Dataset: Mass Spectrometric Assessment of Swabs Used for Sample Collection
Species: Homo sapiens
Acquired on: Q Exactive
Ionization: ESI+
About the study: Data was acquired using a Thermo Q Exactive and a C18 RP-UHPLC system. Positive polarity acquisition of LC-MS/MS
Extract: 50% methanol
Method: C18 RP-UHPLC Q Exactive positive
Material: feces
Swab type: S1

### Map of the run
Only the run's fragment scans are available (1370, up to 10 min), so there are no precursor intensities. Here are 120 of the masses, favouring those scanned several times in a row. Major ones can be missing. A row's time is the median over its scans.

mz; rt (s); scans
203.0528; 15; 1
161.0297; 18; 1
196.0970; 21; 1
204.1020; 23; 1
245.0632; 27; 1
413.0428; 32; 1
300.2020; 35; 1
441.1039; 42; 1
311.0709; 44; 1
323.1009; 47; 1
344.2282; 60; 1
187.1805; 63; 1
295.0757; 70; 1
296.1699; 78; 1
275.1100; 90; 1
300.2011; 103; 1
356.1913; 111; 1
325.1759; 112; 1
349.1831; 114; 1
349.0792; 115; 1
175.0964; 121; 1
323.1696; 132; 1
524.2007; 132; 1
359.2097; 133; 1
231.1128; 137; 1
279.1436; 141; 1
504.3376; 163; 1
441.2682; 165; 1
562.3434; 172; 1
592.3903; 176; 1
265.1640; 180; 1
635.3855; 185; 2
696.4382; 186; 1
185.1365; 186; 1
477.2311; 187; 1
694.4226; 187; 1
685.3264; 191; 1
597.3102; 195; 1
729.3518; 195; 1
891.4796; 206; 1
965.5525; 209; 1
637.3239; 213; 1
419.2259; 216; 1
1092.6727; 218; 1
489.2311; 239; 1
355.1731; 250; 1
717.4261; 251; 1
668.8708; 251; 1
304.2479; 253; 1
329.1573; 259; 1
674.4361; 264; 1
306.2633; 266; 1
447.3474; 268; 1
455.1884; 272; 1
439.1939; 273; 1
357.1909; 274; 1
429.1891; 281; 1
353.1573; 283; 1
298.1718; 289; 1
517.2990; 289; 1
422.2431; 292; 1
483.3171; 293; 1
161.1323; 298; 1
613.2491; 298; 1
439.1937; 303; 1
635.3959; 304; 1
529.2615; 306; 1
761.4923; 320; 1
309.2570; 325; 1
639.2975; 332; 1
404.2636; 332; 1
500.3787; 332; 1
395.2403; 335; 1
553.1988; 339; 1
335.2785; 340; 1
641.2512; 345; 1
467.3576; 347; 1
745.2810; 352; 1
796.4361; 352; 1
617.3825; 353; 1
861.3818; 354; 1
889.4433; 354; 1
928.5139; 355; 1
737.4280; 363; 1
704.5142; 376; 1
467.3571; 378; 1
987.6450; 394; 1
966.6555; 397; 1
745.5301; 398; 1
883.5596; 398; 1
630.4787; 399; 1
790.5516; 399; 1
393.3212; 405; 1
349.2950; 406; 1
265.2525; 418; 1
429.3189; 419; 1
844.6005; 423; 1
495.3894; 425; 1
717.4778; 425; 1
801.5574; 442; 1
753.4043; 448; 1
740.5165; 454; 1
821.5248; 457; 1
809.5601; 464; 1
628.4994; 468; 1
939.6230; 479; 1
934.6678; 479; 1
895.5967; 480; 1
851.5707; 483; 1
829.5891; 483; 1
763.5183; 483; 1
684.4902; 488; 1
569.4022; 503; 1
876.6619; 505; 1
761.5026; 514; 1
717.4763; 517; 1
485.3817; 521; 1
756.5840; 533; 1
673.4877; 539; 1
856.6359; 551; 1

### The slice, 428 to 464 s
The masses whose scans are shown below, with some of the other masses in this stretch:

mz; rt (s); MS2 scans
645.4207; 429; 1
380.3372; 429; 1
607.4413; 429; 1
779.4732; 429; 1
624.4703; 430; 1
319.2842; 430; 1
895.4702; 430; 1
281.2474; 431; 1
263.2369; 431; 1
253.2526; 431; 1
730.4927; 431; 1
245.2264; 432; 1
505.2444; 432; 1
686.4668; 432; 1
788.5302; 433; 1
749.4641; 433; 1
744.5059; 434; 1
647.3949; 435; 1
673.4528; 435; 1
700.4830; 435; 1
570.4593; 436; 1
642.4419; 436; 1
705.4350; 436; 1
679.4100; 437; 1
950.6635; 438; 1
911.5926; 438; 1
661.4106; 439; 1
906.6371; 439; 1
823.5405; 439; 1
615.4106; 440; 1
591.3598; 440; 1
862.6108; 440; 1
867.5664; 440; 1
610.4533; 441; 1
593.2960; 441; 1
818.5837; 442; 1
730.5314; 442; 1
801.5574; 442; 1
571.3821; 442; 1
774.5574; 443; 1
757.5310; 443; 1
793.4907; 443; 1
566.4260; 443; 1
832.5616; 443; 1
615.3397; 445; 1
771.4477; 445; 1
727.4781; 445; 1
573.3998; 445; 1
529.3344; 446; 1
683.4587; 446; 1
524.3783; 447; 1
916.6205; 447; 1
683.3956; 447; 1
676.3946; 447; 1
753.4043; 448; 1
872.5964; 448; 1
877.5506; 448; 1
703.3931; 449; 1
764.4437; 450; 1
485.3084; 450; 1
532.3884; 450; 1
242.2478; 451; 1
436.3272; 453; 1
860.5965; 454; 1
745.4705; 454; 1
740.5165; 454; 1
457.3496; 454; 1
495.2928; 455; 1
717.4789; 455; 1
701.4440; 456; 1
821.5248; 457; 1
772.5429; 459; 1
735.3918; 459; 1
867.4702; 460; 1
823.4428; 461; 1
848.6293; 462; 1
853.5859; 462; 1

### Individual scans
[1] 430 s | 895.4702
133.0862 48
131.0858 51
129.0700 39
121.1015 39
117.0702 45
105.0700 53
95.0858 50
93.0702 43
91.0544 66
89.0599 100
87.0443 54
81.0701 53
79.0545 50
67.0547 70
Fragments with one fitting formula: 131.0858 C10H11+, 129.0700 C10H9+, 121.1015 C9H13+, 117.0702 C9H9+, 105.0700 C8H9+, 95.0858 C7H11+, 93.0702 C7H9+, 91.0544 C7H7+, 89.0599 C4H9O2+, 87.0443 C4H7O2+, 81.0701 C6H9+, 79.0545 C6H7+, 67.0547 C5H7+. Commonly read as 91.0544 (benzyl or tropylium), 89.0599 (polyethylene glycol unit), though other structures fit.

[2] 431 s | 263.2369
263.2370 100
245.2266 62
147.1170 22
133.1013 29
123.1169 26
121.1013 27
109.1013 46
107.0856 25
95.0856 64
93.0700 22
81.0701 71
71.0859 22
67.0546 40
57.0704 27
Ion formula C18H31O+; adduct and structure open. Estimated probability 1.00.
Peaks:
m/z 57.0704 C4H9+
m/z 67.0546 C5H7+
m/z 71.0859 C5H11+
m/z 81.0701 C6H9+
m/z 93.0700 C7H9+
m/z 95.0856 C7H11+
m/z 107.0856 C8H11+
m/z 109.1013 C8H13+
m/z 121.1013 C9H13+
m/z 123.1169 C9H15+
m/z 147.1170 C11H15+
m/z 245.2266 C18H29+ (loss of H2O)
m/z 263.2370 C18H31O+ (precursor)

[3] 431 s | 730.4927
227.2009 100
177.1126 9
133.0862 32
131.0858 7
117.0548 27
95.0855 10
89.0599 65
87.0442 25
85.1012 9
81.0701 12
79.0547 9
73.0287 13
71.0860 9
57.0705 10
[M+NH4]+ of C35H68O14; a weak lead is CCCCCCCCCCCC(=O)OCCOCCOCCOCCOCCOCCOCCOCCOCCOCCOCCC(=O)O or something close to it. Estimated probability 0.51.
Possible structures for C35H68O14 [M+NH4]+ (probability):
CCCCCCCCCCCC(=O)OCCOCCOCCOCCOCCOCCOCCOCCOCCOCCOCCC(=O)O: 0.35
CCCCCCCCCCCC(=O)OCCOCCOCCOCCOCCOCCOCCOCCOCCOCCOCC(=O)OC: 0.18
none of these: 0.47
Peaks:
m/z 57.0705 C4H9+
m/z 71.0860 C5H11+
m/z 73.0287 C3H5O2+
m/z 79.0547 C6H7+
m/z 81.0701 C6H9+
m/z 85.1012 C6H13+
m/z 87.0442 C4H7O2+
m/z 89.0599 C4H9O2+
m/z 95.0855 C7H11+
m/z 117.0548 C5H9O3+
m/z 131.0858 C10H11+
m/z 227.2009 C14H27O2+

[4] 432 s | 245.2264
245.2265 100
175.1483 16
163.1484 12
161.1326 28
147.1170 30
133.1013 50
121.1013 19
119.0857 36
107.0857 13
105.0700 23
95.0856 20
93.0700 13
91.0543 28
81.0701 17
Ion formula C18H29+; adduct and structure open. Estimated probability 1.00.
Peaks:
m/z 81.0701 C6H9+
m/z 91.0543 C7H7+
m/z 93.0700 C7H9+
m/z 95.0856 C7H11+
m/z 105.0700 C8H9+
m/z 107.0857 C8H11+
m/z 119.0857 C9H11+
m/z 121.1013 C9H13+
m/z 147.1170 C11H15+ (loss of C7H14)
m/z 161.1326 C12H17+ (loss of C6H12)
m/z 163.1484 C12H19+ (loss of C6H10)
m/z 175.1483 C13H19+ (loss of C5H10)
m/z 245.2265 C18H29+ (precursor)

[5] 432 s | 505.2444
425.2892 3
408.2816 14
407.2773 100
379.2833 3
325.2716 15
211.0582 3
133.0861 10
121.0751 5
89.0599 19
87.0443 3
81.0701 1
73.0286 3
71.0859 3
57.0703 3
Fragments with one fitting formula: 89.0599 C4H9O2+. Commonly read as 89.0599 (polyethylene glycol unit), though other structures fit. Ranked ion formulas (unconfirmed): C22H42NaO9S+ 0.08.

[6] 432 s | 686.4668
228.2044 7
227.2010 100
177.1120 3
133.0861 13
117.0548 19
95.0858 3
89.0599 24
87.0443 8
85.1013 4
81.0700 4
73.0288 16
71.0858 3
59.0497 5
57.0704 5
C33H68NO13+; most likely C33H64O13 as [M+NH4]+. No structure assigned. Estimated probability 0.99. Likely class: Carboxylic acids and derivatives.
Possible structures for C33H64O13 [M+NH4]+ (probability):
CCCCCCCCCCCC(=O)OCCOCCOCCOCCOCCOCCOCCOCCOCCOCC(=O)OC: 0.34
CCCCCCCCCCCC(=O)OCCOCCOCCOCCOCCOCCOCCOCCOCCOCCC(=O)O: 0.26
none of these: 0.40
Peaks:
m/z 57.0704 C4H9+
m/z 59.0497 C3H7O+
m/z 73.0288 C3H5O2+
m/z 87.0443 C4H7O2+
m/z 89.0599 C4H9O2+
m/z 117.0548 C5H9O3+
m/z 227.2010 C14H27O2+

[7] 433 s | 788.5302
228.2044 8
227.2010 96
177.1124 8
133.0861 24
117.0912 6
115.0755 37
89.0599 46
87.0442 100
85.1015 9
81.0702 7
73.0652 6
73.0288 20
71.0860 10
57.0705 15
Fragments with one fitting formula: 117.0912 C6H13O2+, 115.0755 C6H11O2+, 89.0599 C4H9O2+, 87.0442 C4H7O2+, 85.1015 C6H13+, 81.0702 C6H9+, 73.0652 C4H9O+, 73.0288 C3H5O2+, 71.0860 C5H11+, 57.0705 C4H9+. Commonly read as 89.0599 (polyethylene glycol unit), though other structures fit.

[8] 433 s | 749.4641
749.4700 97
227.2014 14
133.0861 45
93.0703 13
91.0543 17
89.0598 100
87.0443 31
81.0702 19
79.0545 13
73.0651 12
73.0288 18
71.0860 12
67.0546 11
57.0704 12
C36H70NaO14+; most likely C36H70O14 as [M+Na]+. No structure assigned. Another ion of the same compound would help confirm this. Estimated probability 0.80.
Peaks:
m/z 57.0704 C4H9+
m/z 67.0546 C5H7+
m/z 71.0860 C5H11+
m/z 73.0288 C3H5O2+
m/z 73.0651 C4H9O+
m/z 79.0545 C6H7+
m/z 81.0702 C6H9+
m/z 87.0443 C4H7O2+
m/z 89.0598 C4H9O2+
m/z 91.0543 C7H7+
m/z 93.0703 C7H9+
m/z 227.2014 C14H27O2+
m/z 749.4700 C36H70NaO14+ (precursor)

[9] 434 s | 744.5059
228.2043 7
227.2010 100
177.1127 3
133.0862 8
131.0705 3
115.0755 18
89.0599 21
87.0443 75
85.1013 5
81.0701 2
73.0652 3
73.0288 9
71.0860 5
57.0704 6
Elutes with scan 8, and together they fit one molecule, C36H70O14, as [M+Na]+ there and [M+NH4]+ here. [M+NH4]+ of C36H70O14; a weak lead is CCCCCCCCCCCC(=O)OCCOCCOCCOCCOCCOCCOCCOCCOCCOCCOCCOC(C)=O or something close to it. Estimated probability 0.59. Likely class: Fatty Acyls.
Peaks:
m/z 57.0704 C4H9+
m/z 71.0860 C5H11+
m/z 73.0288 C3H5O2+
m/z 85.1013 C6H13+
m/z 87.0443 C4H7O2+
m/z 89.0599 C4H9O2+
m/z 115.0755 C6H11O2+
m/z 227.2010 C14H27O2+

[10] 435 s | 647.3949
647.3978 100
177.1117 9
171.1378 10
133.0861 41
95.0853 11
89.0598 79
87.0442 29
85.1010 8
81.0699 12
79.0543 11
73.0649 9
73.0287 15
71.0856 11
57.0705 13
C31H60NaO12+; most likely C31H60O12 as [M+Na]+. No structure assigned. Another ion of the same compound would help confirm this. Estimated probability 0.86.
Peaks:
m/z 57.0705 C4H9+
m/z 71.0856 C5H11+
m/z 73.0287 C3H5O2+
m/z 73.0649 C4H9O+
m/z 79.0543 C6H7+
m/z 81.0699 C6H9+
m/z 85.1010 C6H13+
m/z 87.0442 C4H7O2+
m/z 89.0598 C4H9O2+
m/z 95.0853 C7H11+
m/z 171.1378 C10H19O2+
m/z 647.3978 C31H60NaO12+ (precursor)

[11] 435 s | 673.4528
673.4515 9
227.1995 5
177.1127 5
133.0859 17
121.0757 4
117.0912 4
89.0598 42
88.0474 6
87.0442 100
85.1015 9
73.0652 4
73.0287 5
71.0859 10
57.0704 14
Ranked ion formulas (unconfirmed): C36H65O11+ 0.71. Top candidate: [M+H]+ of C36H64O11. Under C36H65O11+: fragments: 117.0912 C6H13O2+, 89.0598 C4H9O2+, 87.0442 C4H7O2+, 85.1015 C6H13+, 73.0652 C4H9O+, 73.0287 C3H5O2+, 71.0859 C5H11+, 57.0704 C4H9+.

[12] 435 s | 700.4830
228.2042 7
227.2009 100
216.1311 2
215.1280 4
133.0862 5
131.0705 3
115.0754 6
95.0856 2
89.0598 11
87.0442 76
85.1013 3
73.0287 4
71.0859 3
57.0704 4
Likely CCCCCCCCCCCC(=O)OCCOCCOCCOCCOCCOCCOCCOCCOCCOCCOC(C)=O or a close isomer (C34H66O13, [M+NH4]+). Estimated probability 0.73.
Peaks:
m/z 57.0704 C4H9+
m/z 87.0442 C4H7O2+
m/z 89.0598 C4H9O2+
m/z 115.0754 C6H11O2+
m/z 215.1280 C11H19O4+
m/z 227.2009 C14H27O2+

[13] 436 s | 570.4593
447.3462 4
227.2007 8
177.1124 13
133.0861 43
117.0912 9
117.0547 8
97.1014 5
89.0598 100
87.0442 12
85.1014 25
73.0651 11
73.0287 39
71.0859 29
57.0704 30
C29H64NO9+; most likely C29H60O9 as [M+NH4]+. No structure assigned. Estimated probability 0.96.
Possible structures for C29H60O9 [M+NH4]+ (probability):
CCCCCCCCCCCCCOCCOCCOCCOCCOCCOCCOCCOCCO: 0.53
CC(C)CCCCCCCCCCOCCOCCOCCOCCOCCOCCOCCOCCO: 0.05
CCCCCCCCCCCC(C)OCCOCCOCCOCCOCCOCCOCCOCCO: 0.04
none of these: 0.38
Peaks:
m/z 57.0704 C4H9+
m/z 71.0859 C5H11+
m/z 73.0287 C3H5O2+
m/z 73.0651 C4H9O+
m/z 85.1014 C6H13+
m/z 87.0442 C4H7O2+
m/z 89.0598 C4H9O2+
m/z 97.1014 C7H13+
m/z 117.0547 C5H9O3+
m/z 117.0912 C6H13O2+
m/z 227.2007 C14H27O2+

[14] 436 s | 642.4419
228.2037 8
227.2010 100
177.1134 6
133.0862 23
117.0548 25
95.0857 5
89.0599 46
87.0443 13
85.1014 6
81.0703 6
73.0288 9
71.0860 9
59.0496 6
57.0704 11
Appears at about the same time as scan 10, and the two masses fit one molecule, C31H60O12, as [M+Na]+ there and [M+NH4]+ here. The ion is then C31H64NO12+.
Possible structures for C31H60O12 [M+NH4]+ (probability):
CCCCCCCCCCCC(=O)OCCOCCOCCOCCOCCOCCOCCOCCOCCC(=O)O: 0.49
CCCCCCCCCCCC(=O)OCCOCCOCCOCCOCCOCCOCCOCCOCC(=O)OC: 0.25
none of these: 0.26
Peaks:
m/z 57.0704 C4H9+
m/z 59.0496 C3H7O+
m/z 71.0860 C5H11+
m/z 73.0288 C3H5O2+
m/z 81.0703 C6H9+
m/z 85.1014 C6H13+
m/z 87.0443 C4H7O2+
m/z 89.0599 C4H9O2+
m/z 95.0857 C7H11+
m/z 117.0548 C5H9O3+
m/z 227.2010 C14H27O2+

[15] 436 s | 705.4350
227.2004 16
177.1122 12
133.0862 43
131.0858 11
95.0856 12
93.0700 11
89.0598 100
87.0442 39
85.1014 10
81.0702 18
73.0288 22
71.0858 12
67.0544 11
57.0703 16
Fragments with one fitting formula: 131.0858 C10H11+, 95.0856 C7H11+, 93.0700 C7H9+, 89.0598 C4H9O2+, 87.0442 C4H7O2+, 85.1014 C6H13+, 81.0702 C6H9+, 73.0288 C3H5O2+, 71.0858 C5H11+, 67.0544 C5H7+, 57.0703 C4H9+. Commonly read as 89.0598 (polyethylene glycol unit), though other structures fit. Ranked ion formulas (unconfirmed): C36H66O11P+ 0.13.

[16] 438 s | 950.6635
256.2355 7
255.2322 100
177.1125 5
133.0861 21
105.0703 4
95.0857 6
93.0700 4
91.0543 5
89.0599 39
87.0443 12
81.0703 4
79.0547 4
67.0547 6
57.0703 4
Likely CCCCCCCCCCCCCC(=O)OCCOCCOCCOCCOCCOCCOCCOCCOCCOCCOCCOCCOCCOCCOCCOCCO or a close isomer (C46H92O18, [M+NH4]+). Estimated probability 0.73.
Peaks:
m/z 67.0547 C5H7+
m/z 79.0547 C6H7+
m/z 81.0703 C6H9+
m/z 87.0443 C4H7O2+
m/z 89.0599 C4H9O2+
m/z 91.0543 C7H7+
m/z 93.0700 C7H9+
m/z 95.0857 C7H11+
m/z 105.0703 C8H9+
m/z 255.2322 C16H31O2+

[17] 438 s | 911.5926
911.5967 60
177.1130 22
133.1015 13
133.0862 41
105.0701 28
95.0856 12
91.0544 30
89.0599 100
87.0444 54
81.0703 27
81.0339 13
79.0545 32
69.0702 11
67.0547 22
Likely CCCCCCCCCCCCCC(=O)OCCOCCOCCOCCOCCOCCOCCOCCOCCOCCOCCOCCOCCOCCOCCO or a close isomer (C44H88O17, [M+Na]+). Another ion of the same compound would help confirm this. Estimated probability 0.73.
Peaks:
m/z 67.0547 C5H7+
m/z 69.0702 C5H9+
m/z 79.0545 C6H7+
m/z 81.0339 C5H5O+
m/z 81.0703 C6H9+
m/z 87.0444 C4H7O2+
m/z 89.0599 C4H9O2+
m/z 91.0544 C7H7+
m/z 95.0856 C7H11+
m/z 105.0701 C8H9+
m/z 911.5967 C44H88NaO17+ (precursor)

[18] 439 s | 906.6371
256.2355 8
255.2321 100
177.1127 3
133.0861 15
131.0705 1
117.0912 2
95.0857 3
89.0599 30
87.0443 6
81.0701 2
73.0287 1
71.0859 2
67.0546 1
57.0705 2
Comes out with scan 17, and the two masses fit one molecule, C44H88O17, as [M+Na]+ there and [M+NH4]+ here. Likely CCCCCCCCCCCCCC(=O)OCCOCCOCCOCCOCCOCCOCCOCCOCCOCCOCCOCCOCCOCCOCCO or a close isomer (C44H88O17, [M+NH4]+). Estimated probability 0.76. Likely class: Fatty Acyls.
Peaks:
m/z 87.0443 C4H7O2+
m/z 89.0599 C4H9O2+
m/z 255.2321 C16H31O2+

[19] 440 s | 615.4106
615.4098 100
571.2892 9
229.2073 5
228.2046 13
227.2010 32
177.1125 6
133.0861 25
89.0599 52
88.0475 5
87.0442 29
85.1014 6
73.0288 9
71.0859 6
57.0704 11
Ion formula probably C31H60NaO10+. Estimated probability 0.78.
Peaks:
m/z 57.0704 C4H9+
m/z 71.0859 C5H11+
m/z 73.0288 C3H5O2+
m/z 85.1014 C6H13+
m/z 87.0442 C4H7O2+
m/z 89.0599 C4H9O2+
m/z 227.2010 C14H27O2+
m/z 615.4098 C31H60NaO10+ (precursor)

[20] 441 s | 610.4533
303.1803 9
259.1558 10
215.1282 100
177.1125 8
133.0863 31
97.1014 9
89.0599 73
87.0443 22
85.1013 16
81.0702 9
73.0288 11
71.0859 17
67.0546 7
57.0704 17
Ion formula probably C31H64NO10+. Another ion of the same compound would help confirm this. Estimated probability 0.76.
Peaks:
m/z 57.0704 C4H9+
m/z 67.0546 C5H7+
m/z 71.0859 C5H11+
m/z 73.0288 C3H5O2+
m/z 81.0702 C6H9+
m/z 85.1013 C6H13+
m/z 87.0443 C4H7O2+
m/z 89.0599 C4H9O2+
m/z 97.1014 C7H13+
m/z 215.1282 C11H19O4+
m/z 303.1803 C15H27O6+

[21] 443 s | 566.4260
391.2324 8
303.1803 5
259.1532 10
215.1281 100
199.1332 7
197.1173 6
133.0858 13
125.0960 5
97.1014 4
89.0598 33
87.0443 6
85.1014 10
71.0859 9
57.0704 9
Ion formula probably C29H60NO9+. Another ion of the same compound would help confirm this. Estimated probability 0.76.
Peaks:
m/z 57.0704 C4H9+
m/z 71.0859 C5H11+
m/z 85.1014 C6H13+
m/z 87.0443 C4H7O2+
m/z 89.0598 C4H9O2+
m/z 97.1014 C7H13+
m/z 125.0960 C8H13O+
m/z 197.1173 C11H17O3+
m/z 199.1332 C11H19O3+
m/z 215.1281 C11H19O4+
m/z 303.1803 C15H27O6+

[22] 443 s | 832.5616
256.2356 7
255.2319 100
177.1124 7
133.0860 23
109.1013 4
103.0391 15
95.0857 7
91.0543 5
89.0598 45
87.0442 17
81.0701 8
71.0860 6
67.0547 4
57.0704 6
C40H82NO16+; most likely C40H78O16 as [M+NH4]+. No structure assigned. Estimated probability 0.95. Likely class: Carboxylic acids and derivatives.
Possible structures for C40H78O16 [M+NH4]+ (probability):
CCCCCCCCCCCCCC(=O)OCCOCCOCCOCCOCCOCCOCCOCCOCCOCCOCCOCCOCC(=O)O (in silico): 0.20
none of these: 0.80
Peaks:
m/z 57.0704 C4H9+
m/z 71.0860 C5H11+
m/z 81.0701 C6H9+
m/z 87.0442 C4H7O2+
m/z 89.0598 C4H9O2+
m/z 91.0543 C7H7+
m/z 95.0857 C7H11+
m/z 103.0391 C4H7O3+
m/z 255.2319 C16H31O2+

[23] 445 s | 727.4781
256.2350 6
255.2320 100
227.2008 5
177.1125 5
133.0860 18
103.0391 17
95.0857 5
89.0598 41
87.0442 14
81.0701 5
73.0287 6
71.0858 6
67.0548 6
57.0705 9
Ranked ion formulas (unconfirmed): C43H67O9+ 0.59. Top candidate: [M+H]+ of C43H66O9. Under C43H67O9+: fragment formulas: 255.2320 C16H31O2+, 227.2008 C14H27O2+, 103.0391 C4H7O3+, 95.0857 C7H11+, 87.0442 C4H7O2+, 81.0701 C6H9+, 73.0287 C3H5O2+, 71.0858 C5H11+, 67.0548 C5H7+, 57.0705 C4H9+.

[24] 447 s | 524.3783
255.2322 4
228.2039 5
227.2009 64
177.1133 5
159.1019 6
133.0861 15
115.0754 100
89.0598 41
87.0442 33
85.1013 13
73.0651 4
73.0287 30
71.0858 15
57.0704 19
C26H54NO9+; most likely C26H50O9 as [M+NH4]+. No structure assigned. Estimated probability 0.96.
Possible structures for C26H50O9 [M+NH4]+ (probability):
CCCCCCCCCCCC(=O)OCCOCCOCCOCCOCCOCCC(=O)OC: 0.15
CCCCCCCCCCCC(=O)OCCOCCOCCOCCOCCOCCOC(C)=O: 0.12
none of these: 0.73
Peaks:
m/z 57.0704 C4H9+
m/z 71.0858 C5H11+
m/z 73.0287 C3H5O2+
m/z 85.1013 C6H13+
m/z 87.0442 C4H7O2+
m/z 89.0598 C4H9O2+
m/z 115.0754 C6H11O2+
m/z 159.1019 C8H15O3+
m/z 227.2009 C14H27O2+

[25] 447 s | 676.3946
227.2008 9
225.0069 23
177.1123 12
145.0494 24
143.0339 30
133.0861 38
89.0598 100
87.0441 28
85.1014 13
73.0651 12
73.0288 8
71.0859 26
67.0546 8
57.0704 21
Fragments with one fitting formula: 89.0598 C4H9O2+, 87.0441 C4H7O2+, 85.1014 C6H13+, 73.0651 C4H9O+, 73.0288 C3H5O2+, 71.0859 C5H11+, 67.0546 C5H7+, 57.0704 C4H9+. Commonly read as 89.0598 (polyethylene glycol unit), though other structures fit.

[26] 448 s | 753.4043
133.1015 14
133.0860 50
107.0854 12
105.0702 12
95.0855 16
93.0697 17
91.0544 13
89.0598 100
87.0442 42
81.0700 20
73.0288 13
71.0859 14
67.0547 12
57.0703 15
Ranked ion formulas (unconfirmed): C39H61O14+ 0.56. Top candidate: [M+H]+ of C39H60O14. Under C39H61O14+: fragment formulas: 107.0854 C8H11+, 105.0702 C8H9+, 95.0855 C7H11+, 93.0697 C7H9+, 91.0544 C7H7+, 89.0598 C4H9O2+, 87.0442 C4H7O2+, 81.0700 C6H9+, 73.0288 C3H5O2+, 71.0859 C5H11+, 67.0547 C5H7+, 57.0703 C4H9+.

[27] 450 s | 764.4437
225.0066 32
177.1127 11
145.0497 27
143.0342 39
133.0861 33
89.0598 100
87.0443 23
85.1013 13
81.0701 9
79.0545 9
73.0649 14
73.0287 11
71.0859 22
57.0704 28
Fragments with one fitting formula: 145.0497 C6H9O4+, 143.0342 C6H7O4+, 89.0598 C4H9O2+, 87.0443 C4H7O2+, 85.1013 C6H13+, 81.0701 C6H9+, 79.0545 C6H7+, 73.0649 C4H9O+, 73.0287 C3H5O2+, 71.0859 C5H11+, 57.0704 C4H9+. Commonly read as 89.0598 (polyethylene glycol unit), though other structures fit.

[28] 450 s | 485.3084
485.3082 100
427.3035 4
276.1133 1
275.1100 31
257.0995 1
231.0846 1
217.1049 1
C24H46NaO8+; most likely C24H46O8 as [M+Na]+. No structure assigned. Estimated probability 0.91.
Possible structures for C24H46O8 [M+Na]+ (probability):
CCCCCCCCCCCCCC(=O)OCCOCCOCCOCCOCC(=O)O (in silico): 0.21
none of these: 0.79
Peaks:
m/z 217.1049 C8H18NaO5+
m/z 275.1100 C10H20NaO7+
m/z 427.3035 C22H44NaO6+ (loss of C2H2O2)
m/z 485.3082 C24H46NaO8+ (precursor)

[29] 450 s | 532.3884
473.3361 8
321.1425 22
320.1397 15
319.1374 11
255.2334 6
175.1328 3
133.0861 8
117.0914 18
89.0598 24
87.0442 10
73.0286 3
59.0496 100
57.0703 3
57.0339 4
Fragments with one fitting formula: 117.0914 C6H13O2+, 89.0598 C4H9O2+, 87.0442 C4H7O2+, 59.0496 C3H7O+. Commonly read as 89.0598 (polyethylene glycol unit), though other structures fit.

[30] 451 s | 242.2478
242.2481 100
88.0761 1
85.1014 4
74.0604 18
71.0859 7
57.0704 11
C15H32NO+; most likely C15H31NO as [M+H]+. No structure assigned. Estimated probability 0.89.
Peaks:
m/z 57.0704 C4H9+
m/z 71.0859 C5H11+
m/z 74.0604 C3H8NO+
m/z 85.1014 C6H13+
m/z 88.0761 C4H10NO+
m/z 242.2481 C15H32NO+ (precursor)

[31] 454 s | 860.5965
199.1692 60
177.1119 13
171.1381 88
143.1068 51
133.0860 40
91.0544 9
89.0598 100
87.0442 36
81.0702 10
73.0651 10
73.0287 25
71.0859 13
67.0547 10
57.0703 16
C42H86NO16+; most likely C42H82O16 as [M+NH4]+. No structure assigned. Estimated probability 0.94.
Possible structures for C42H82O16 [M+NH4]+ (probability):
CCCCC(CC)C(=O)OCCOCCOCCOCCOCCOCCOCCOCCOCCOCCOCCOCCOCCOC(=O)C(CC)CCCC: 0.10
CCCCCCCC(=O)OCCOCCOCCOCCOCCOCCOCCOCCOCCOCCOCCOCCOCCOC(=O)CCCCCCC: 0.03
CCCCCCCCCC(=O)OCCOCCOCCOCCOCCOCCOCCOCCOCCOCCOCCOCCOCCOC(=O)CCCCC (in silico): 0.03
none of these: 0.84
Peaks:
m/z 57.0703 C4H9+
m/z 67.0547 C5H7+
m/z 71.0859 C5H11+
m/z 73.0287 C3H5O2+
m/z 73.0651 C4H9O+
m/z 81.0702 C6H9+
m/z 87.0442 C4H7O2+
m/z 89.0598 C4H9O2+
m/z 91.0544 C7H7+
m/z 143.1068 C8H15O2+
m/z 171.1381 C10H19O2+
m/z 199.1692 C12H23O2+

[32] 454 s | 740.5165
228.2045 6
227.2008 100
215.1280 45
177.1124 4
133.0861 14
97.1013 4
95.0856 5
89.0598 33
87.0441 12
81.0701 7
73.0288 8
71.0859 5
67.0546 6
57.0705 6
C37H74NO13+; most likely C37H70O13 as [M+NH4]+. No structure assigned. Estimated probability 0.93.
Possible structures for C37H70O13 [M+NH4]+ (probability):
CCCCCCCCCCCC(=O)OCCOCCOCCOCCOCCOCCOCCOCCOC(=O)CCCCCCCC(=O)O (in silico): 0.15
C#CCOCCOCCOCCOCCOCCOCCOCCOCCOCCOCCOCCOC(=O)CCCCCCCCCCC: 0.03
none of these: 0.82
Peaks:
m/z 57.0705 C4H9+
m/z 67.0546 C5H7+
m/z 71.0859 C5H11+
m/z 73.0288 C3H5O2+
m/z 81.0701 C6H9+
m/z 87.0441 C4H7O2+
m/z 89.0598 C4H9O2+
m/z 95.0856 C7H11+
m/z 97.1013 C7H13+
m/z 215.1280 C11H19O4+
m/z 227.2008 C14H27O2+

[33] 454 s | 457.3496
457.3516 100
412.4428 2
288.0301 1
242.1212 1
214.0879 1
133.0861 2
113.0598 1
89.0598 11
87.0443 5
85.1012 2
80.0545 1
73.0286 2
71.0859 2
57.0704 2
C24H50NaO6+; most likely C24H50O6 as [M+Na]+. No structure assigned. Another ion of the same compound would help confirm this. Estimated probability 0.89.
Peaks:
m/z 57.0704 C4H9+
m/z 71.0859 C5H11+
m/z 73.0286 C3H5O2+
m/z 85.1012 C6H13+
m/z 87.0443 C4H7O2+
m/z 113.0598 C6H9O2+
m/z 457.3516 C24H50NaO6+ (precursor)

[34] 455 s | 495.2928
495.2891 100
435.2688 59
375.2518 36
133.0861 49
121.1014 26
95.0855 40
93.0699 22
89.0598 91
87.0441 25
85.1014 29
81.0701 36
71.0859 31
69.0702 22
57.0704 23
Fragments with one fitting formula: 121.1014 C9H13+, 95.0855 C7H11+, 93.0699 C7H9+, 89.0598 C4H9O2+, 87.0441 C4H7O2+, 85.1014 C6H13+, 81.0701 C6H9+, 71.0859 C5H11+, 69.0702 C5H9+, 57.0704 C4H9+. Commonly read as 89.0598 (polyethylene glycol unit), though other structures fit.

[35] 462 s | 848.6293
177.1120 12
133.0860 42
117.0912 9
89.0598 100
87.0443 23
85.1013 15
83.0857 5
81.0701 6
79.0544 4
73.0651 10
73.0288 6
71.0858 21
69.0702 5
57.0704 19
C42H90NO15+; most likely C42H86O15 as [M+NH4]+. No structure assigned. Estimated probability 0.95. Likely class: Organooxygen compounds.
Peaks:
m/z 57.0704 C4H9+
m/z 69.0702 C5H9+
m/z 71.0858 C5H11+
m/z 73.0288 C3H5O2+
m/z 73.0651 C4H9O+
m/z 79.0544 C6H7+
m/z 81.0701 C6H9+
m/z 83.0857 C6H11+
m/z 85.1013 C6H13+
m/z 87.0443 C4H7O2+
m/z 89.0598 C4H9O2+
m/z 117.0912 C6H13O2+

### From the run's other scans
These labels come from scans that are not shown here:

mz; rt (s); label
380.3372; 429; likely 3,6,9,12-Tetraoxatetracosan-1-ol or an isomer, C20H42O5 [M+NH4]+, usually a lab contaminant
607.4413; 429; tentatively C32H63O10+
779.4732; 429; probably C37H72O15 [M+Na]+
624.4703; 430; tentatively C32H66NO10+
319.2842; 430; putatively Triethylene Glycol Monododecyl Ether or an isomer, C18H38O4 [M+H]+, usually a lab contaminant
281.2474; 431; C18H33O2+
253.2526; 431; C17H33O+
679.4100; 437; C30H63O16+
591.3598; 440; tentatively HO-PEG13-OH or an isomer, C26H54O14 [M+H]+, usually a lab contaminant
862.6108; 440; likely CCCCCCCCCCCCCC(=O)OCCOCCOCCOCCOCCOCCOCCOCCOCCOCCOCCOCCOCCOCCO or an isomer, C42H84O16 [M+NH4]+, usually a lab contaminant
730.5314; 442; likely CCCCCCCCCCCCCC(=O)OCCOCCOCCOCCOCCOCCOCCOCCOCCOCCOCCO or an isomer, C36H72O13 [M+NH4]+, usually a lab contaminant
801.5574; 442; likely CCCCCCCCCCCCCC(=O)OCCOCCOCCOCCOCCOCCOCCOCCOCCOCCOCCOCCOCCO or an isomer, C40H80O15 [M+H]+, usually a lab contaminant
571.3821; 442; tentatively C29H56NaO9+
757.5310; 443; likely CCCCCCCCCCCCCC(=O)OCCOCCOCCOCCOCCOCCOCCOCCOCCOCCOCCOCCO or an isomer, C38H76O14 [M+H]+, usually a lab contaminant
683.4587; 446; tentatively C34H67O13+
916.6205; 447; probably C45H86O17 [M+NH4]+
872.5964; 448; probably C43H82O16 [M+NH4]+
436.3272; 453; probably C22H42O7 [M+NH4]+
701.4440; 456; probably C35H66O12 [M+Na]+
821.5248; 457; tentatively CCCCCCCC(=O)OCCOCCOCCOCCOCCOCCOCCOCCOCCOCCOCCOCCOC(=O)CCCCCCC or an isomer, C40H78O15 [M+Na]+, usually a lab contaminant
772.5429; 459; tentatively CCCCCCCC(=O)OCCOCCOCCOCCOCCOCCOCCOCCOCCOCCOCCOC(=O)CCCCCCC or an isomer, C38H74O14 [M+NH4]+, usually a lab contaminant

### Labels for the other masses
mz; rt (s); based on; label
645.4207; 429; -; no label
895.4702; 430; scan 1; no label
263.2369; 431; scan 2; C18H31O+
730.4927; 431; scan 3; tentatively CCCCCCCCCCCC(=O)OCCOCCOCCOCCOCCOCCOCCOCCOCCOCCOCCC(=O)O or an isomer, C35H68O14 [M+NH4]+, usually a lab contaminant
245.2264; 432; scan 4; C18H29+
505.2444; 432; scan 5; no label
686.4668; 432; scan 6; probably C33H64O13 [M+NH4]+
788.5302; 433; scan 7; no label
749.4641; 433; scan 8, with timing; probably [M+Na]+ of the molecule that gives 744.5059 (C36H70O14), usually a lab contaminant
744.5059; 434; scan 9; tentatively CCCCCCCCCCCC(=O)OCCOCCOCCOCCOCCOCCOCCOCCOCCOCCOCCOC(C)=O or an isomer, C36H70O14 [M+NH4]+, usually a lab contaminant
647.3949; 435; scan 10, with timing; probably [M+Na]+ of the molecule that gives 642.4419 (C31H60O12)
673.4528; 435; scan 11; no label
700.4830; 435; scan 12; likely CCCCCCCCCCCC(=O)OCCOCCOCCOCCOCCOCCOCCOCCOCCOCCOC(C)=O or an isomer, C34H66O13 [M+NH4]+, usually a lab contaminant
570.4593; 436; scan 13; probably C29H60O9 [M+NH4]+
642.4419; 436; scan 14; probably C31H60O12 [M+NH4]+
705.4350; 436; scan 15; no label
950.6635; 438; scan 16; likely CCCCCCCCCCCCCC(=O)OCCOCCOCCOCCOCCOCCOCCOCCOCCOCCOCCOCCOCCOCCOCCOCCO or an isomer, C46H92O18 [M+NH4]+, usually a lab contaminant
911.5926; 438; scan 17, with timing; probably [M+Na]+ of the molecule that gives 906.6371 (C44H88O17), usually a lab contaminant
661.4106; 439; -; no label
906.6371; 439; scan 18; likely CCCCCCCCCCCCCC(=O)OCCOCCOCCOCCOCCOCCOCCOCCOCCOCCOCCOCCOCCOCCOCCO or an isomer, C44H88O17 [M+NH4]+, usually a lab contaminant
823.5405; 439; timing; probably [M+Na]+ of the molecule that gives 801.5574 (C40H80O15), usually a lab contaminant
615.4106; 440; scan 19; tentatively C31H60NaO10+
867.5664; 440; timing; probably [M+Na]+ of the molecule that gives 862.6108 (C42H84O16), usually a lab contaminant
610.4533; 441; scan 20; tentatively C31H64NO10+
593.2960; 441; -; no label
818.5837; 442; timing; probably [M+NH4]+ of the molecule that gives 801.5574 (C40H80O15), usually a lab contaminant
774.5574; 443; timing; probably [M+NH4]+ of the molecule that gives 757.5310 (C38H76O14), usually a lab contaminant
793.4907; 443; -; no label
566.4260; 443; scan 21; tentatively C29H60NO9+
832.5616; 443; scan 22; probably C40H78O16 [M+NH4]+
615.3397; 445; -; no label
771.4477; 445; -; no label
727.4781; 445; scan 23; no label
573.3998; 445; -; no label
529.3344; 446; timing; probably [M+Na]+ of the molecule that gives 524.3783 (C26H50O9)
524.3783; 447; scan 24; probably C26H50O9 [M+NH4]+
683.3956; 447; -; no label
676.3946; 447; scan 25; no label
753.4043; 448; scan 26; no label
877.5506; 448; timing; probably [M+Na]+ of the molecule that gives 872.5964 (C43H82O16)
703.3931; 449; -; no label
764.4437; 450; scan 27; no label
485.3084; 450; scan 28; probably C24H46O8 [M+Na]+
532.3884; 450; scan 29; no label
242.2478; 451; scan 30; probably C15H31NO [M+H]+
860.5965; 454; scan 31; probably C42H82O16 [M+NH4]+
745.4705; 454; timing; probably [M+Na]+ of the molecule that gives 740.5165 (C37H70O13)
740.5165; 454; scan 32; probably C37H70O13 [M+NH4]+
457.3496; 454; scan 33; probably C24H50O6 [M+Na]+
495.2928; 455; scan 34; no label
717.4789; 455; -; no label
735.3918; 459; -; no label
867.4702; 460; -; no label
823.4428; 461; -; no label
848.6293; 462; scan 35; probably C42H86O15 [M+NH4]+
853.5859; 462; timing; probably [M+Na]+ of the molecule that gives 848.6293 (C42H86O15)

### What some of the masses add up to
- At 434 s, 2 masses probably come from one molecule, tentatively CCCCCCCCCCCC(=O)OCCOCCOCCOCCOCCOCCOCCOCCOCCOCCOCCOC(C)=O or an isomer (C36H70O14), usually a lab contaminant: 744.5059 [M+NH4]+ and 749.4641 [M+Na]+.
- At 436 s, 2 masses probably come from one molecule, C31H60O12: 642.4419 [M+NH4]+ and 647.3949 [M+Na]+.
- At 439 s, 2 masses probably come from one molecule, likely CCCCCCCCCCCCCC(=O)OCCOCCOCCOCCOCCOCCOCCOCCOCCOCCOCCOCCOCCOCCOCCO or an isomer (C44H88O17), usually a lab contaminant: 906.6371 [M+NH4]+ and 911.5926 [M+Na]+.
- At 440 s, 2 masses probably come from one molecule, likely CCCCCCCCCCCCCC(=O)OCCOCCOCCOCCOCCOCCOCCOCCOCCOCCOCCOCCOCCOCCO or an isomer (C42H84O16), usually a lab contaminant: 862.6108 [M+NH4]+ and 867.5664 [M+Na]+.
- At 442 s, 3 masses probably come from one molecule, likely CCCCCCCCCCCCCC(=O)OCCOCCOCCOCCOCCOCCOCCOCCOCCOCCOCCOCCOCCO or an isomer (C40H80O15), usually a lab contaminant: 801.5574 [M+H]+, 823.5405 [M+Na]+ and 818.5837 [M+NH4]+.
- At 443 s, 2 masses probably come from one molecule, likely CCCCCCCCCCCCCC(=O)OCCOCCOCCOCCOCCOCCOCCOCCOCCOCCOCCOCCO or an isomer (C38H76O14), usually a lab contaminant: 757.5310 [M+H]+ and 774.5574 [M+NH4]+.
- At 447 s, 2 masses probably come from one molecule, C26H50O9: 524.3783 [M+NH4]+ and 529.3344 [M+Na]+.
- At 448 s, 2 masses probably come from one molecule, C43H82O16: 872.5964 [M+NH4]+ and 877.5506 [M+Na]+.
- At 454 s, 2 masses probably come from one molecule, C37H70O13: 740.5165 [M+NH4]+ and 745.4705 [M+Na]+.
- At 462 s, 2 masses probably come from one molecule, C42H86O15: 848.6293 [M+NH4]+ and 853.5859 [M+Na]+.